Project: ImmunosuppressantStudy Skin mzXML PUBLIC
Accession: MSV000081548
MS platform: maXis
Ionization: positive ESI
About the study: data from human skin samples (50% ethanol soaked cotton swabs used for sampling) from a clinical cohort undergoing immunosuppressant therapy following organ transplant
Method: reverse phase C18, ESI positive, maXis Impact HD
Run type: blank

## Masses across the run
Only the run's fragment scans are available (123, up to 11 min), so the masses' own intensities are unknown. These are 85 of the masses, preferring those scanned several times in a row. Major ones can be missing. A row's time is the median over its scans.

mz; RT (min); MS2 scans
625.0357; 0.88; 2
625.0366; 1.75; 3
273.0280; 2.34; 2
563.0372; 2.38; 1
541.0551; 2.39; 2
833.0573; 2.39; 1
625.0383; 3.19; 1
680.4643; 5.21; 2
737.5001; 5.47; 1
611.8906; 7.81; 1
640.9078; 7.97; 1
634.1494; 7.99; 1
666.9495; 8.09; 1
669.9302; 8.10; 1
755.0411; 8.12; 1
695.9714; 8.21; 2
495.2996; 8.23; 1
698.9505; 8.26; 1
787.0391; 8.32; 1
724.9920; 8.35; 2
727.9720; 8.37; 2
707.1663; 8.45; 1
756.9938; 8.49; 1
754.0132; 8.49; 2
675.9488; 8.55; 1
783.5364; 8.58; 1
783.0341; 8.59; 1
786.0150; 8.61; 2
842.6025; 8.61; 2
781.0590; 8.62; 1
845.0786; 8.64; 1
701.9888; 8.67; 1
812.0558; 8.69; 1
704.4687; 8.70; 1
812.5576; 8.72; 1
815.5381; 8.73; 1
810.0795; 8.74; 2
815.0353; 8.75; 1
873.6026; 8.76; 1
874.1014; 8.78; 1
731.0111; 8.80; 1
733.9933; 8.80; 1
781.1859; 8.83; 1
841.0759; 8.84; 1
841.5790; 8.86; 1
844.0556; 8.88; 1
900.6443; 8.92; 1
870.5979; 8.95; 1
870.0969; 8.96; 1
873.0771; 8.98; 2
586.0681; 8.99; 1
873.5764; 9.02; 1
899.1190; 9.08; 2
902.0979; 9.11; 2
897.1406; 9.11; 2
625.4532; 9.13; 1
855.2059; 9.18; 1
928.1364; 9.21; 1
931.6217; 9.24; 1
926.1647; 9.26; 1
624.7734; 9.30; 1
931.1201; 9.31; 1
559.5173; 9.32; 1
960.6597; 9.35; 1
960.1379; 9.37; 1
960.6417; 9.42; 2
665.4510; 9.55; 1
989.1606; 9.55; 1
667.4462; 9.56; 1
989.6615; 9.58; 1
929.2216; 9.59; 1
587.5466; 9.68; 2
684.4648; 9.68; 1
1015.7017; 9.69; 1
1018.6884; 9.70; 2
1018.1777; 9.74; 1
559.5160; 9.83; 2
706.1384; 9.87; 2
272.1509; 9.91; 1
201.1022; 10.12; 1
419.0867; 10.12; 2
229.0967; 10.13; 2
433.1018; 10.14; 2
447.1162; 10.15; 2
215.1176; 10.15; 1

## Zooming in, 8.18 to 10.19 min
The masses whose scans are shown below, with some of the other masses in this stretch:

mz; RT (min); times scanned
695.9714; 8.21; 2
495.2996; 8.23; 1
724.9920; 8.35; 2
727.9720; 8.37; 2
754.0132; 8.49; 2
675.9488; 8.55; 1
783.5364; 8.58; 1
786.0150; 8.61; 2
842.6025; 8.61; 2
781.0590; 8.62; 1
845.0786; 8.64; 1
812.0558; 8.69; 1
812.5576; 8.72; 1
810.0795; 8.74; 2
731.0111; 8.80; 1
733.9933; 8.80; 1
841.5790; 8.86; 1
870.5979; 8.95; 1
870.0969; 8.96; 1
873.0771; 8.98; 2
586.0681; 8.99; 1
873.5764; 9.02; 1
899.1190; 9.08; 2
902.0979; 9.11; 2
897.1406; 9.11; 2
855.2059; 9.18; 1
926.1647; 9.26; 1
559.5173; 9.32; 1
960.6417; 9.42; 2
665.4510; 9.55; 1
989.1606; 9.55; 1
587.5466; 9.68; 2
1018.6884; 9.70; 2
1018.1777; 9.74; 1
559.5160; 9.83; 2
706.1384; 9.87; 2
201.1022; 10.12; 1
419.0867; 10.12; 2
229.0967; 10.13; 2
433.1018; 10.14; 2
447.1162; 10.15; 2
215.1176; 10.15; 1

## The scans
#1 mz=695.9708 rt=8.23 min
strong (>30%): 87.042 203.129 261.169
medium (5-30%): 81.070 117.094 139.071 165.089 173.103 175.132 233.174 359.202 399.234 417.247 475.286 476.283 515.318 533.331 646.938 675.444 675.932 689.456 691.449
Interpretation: Low-mass fragments fit 81.070 C6H9+.

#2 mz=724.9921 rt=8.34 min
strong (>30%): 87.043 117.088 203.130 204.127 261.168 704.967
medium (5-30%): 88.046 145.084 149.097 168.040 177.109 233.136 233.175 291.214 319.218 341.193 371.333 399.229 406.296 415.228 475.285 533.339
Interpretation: Low-mass fragments fit 168.040 C6H6N3O3+, 87.043 C4H7O2+.

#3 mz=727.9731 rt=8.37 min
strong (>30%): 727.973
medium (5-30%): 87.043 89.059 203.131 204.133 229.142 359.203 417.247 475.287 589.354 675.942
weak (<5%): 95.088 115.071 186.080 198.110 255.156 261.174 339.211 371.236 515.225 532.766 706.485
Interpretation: Low-mass fragments fit 89.059 C4H9O2+, 87.043 C4H7O2+. Possible markers: 89.059 (polyethylene glycol unit).

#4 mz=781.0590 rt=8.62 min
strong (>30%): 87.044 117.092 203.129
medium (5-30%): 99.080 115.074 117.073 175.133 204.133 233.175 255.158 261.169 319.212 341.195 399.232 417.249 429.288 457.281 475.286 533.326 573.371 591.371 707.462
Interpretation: Low-mass fragments fit 117.092 C6H13O2+, 87.044 C4H7O2+.

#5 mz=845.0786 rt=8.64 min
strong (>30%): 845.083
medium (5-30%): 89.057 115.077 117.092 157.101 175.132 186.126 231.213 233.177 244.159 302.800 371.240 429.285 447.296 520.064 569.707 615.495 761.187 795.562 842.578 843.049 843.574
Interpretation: Low-mass fragments fit 157.101 C12H13+, 117.092 C6H13O2+.

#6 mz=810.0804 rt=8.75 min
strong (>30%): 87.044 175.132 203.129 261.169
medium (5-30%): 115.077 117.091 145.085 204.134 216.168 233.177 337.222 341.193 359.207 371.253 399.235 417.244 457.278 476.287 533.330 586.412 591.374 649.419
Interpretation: Low-mass fragments fit 87.044 C4H7O2+.

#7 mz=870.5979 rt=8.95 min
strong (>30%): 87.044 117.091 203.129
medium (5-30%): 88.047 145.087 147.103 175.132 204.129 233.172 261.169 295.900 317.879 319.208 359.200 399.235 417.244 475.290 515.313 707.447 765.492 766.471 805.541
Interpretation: Low-mass fragments fit 147.103 C7H15O3+, 87.044 C4H7O2+.

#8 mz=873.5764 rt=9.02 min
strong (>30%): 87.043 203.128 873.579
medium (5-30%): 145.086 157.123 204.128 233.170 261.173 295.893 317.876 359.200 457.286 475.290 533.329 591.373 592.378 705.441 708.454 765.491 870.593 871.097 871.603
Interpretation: Low-mass fragments fit 157.123 C9H17O2+, 145.086 C7H13O3+, 87.043 C4H7O2+.

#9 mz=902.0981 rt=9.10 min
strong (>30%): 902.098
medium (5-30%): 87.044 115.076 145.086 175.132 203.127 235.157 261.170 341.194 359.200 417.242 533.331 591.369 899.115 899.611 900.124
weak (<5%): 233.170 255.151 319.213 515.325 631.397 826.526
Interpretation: Low-mass fragments fit 115.076 C6H11O2+, 87.044 C4H7O2+.

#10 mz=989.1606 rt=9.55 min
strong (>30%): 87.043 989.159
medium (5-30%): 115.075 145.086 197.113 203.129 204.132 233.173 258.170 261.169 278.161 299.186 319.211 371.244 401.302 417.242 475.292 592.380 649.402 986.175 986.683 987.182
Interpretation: Low-mass fragments fit 145.086 C7H13O3+.

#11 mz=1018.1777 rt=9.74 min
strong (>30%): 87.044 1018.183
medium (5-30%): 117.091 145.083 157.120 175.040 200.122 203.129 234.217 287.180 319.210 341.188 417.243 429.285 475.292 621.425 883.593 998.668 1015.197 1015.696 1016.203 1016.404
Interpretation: Low-mass fragments fit 117.091 C6H13O2+, 87.044 C4H7O2+.

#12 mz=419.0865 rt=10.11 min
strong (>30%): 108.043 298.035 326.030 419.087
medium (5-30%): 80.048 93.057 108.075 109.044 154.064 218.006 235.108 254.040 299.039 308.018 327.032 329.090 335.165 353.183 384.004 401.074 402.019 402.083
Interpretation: Tentative formulas, best first: C14H19N4O9S+, score 0.13.

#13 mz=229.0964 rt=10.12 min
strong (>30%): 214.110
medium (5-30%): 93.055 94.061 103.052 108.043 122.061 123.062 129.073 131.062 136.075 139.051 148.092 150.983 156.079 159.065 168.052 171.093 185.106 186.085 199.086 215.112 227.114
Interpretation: Neutral losses: CH2O to 199.086, CO2 to 185.106. Low-mass fragments fit 93.055 C3H9O3+.

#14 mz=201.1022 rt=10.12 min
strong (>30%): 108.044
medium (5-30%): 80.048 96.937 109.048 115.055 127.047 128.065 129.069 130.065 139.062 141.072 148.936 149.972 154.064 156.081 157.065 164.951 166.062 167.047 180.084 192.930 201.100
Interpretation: Tentatively 4,4`-Oxydianiline, Nc1ccc(Oc2ccc(N)cc2)cc1 (C12H12N2O, [M+H]+). (p = 0.58).
Candidates for C12H12N2O [M+H]+, with the chance of each: 4,4`-Oxydianiline, Nc1ccc(Oc2ccc(N)cc2)cc1 (0.58); something else (0.42)
Peaks: 201.100 = C12H13N2O+ precursor; 157.065 = C11H9O+ (loss of CH4N2); 156.081 = C11H10N+ (loss of CH3NO); 154.064 = C11H8N+ (loss of CH5NO); 130.065 = C9H8N+ (loss of C3H5NO); 115.055 = C9H7+ (loss of C3H6N2O); 108.044 = C6H6NO+ (loss of C6H7N)

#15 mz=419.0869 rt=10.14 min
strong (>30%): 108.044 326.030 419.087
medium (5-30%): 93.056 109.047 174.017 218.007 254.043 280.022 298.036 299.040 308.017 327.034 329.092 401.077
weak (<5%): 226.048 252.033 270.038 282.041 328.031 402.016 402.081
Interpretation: Precursor ion composition C15H12FN8O6+; no structure assigned.
Peaks: 419.087 = C15H12FN8O6+ precursor; 401.077 = C15H10FN8O5+ (loss of H2O); 329.092 = C13H10FN8O2+ (loss of C2H2O4); 108.044 = C6H6NO+

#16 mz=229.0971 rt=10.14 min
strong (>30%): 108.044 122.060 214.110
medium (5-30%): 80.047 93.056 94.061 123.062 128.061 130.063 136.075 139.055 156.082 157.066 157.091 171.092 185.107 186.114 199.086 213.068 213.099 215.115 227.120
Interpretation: Best ion formula, uncertain: C13H13N2O2+. (p = 0.59).
Peaks: 199.086 = C12H11N2O+ (loss of CH2O); 185.107 = C12H13N2+ (loss of CO2); 171.092 = C11H11N2+ (loss of C2H2O2); 157.066 = C11H9O+ (loss of C2H4N2O); 139.055 = C11H7+ (loss of C2H6N2O2); 136.075 = C8H10NO+ (loss of C5H3NO); 122.060 = C7H8NO+; 108.044 = C6H6NO+; 93.056 = C6H7N+•

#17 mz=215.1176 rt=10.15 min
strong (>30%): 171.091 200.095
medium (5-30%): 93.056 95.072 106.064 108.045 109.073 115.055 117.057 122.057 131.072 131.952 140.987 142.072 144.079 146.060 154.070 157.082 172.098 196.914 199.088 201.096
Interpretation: C13H15N2O+; most likely C13H14N2O as [M+H]+. No structure assigned. (p = 0.88).
Peaks: 200.095 = C12H12N2O+•; 171.091 = C11H11N2+ (loss of C2H4O); 146.060 = C9H8NO+ (loss of C4H7N); 115.055 = C9H7+; 108.045 = C6H6NO+

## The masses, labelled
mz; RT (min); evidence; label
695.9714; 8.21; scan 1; unassigned
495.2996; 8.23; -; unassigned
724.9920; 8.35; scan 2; unassigned
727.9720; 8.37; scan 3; unassigned
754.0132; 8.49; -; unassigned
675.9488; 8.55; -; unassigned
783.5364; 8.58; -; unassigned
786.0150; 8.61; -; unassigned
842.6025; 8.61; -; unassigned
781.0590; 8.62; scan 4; unassigned
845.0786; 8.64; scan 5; unassigned
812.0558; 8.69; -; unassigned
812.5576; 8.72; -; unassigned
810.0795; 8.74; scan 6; unassigned
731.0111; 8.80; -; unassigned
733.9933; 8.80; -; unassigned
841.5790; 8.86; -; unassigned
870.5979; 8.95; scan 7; unassigned
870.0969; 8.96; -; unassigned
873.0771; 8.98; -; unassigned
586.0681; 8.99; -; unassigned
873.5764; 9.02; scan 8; unassigned
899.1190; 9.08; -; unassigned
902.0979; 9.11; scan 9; unassigned
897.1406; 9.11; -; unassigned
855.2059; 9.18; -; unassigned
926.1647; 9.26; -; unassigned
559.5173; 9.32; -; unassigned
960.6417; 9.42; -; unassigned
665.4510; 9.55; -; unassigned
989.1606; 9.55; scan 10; unassigned
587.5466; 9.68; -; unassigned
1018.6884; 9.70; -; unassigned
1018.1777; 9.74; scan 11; unassigned
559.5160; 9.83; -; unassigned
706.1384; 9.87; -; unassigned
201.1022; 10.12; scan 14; tentatively 4,4`-Oxydianiline, C12H12N2O [M+H]+, usually a lab contaminant
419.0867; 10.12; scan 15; C15H12FN8O6+
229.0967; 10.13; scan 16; tentatively C13H13N2O2+
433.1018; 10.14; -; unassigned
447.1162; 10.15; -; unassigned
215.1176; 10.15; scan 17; probably C13H14N2O [M+H]+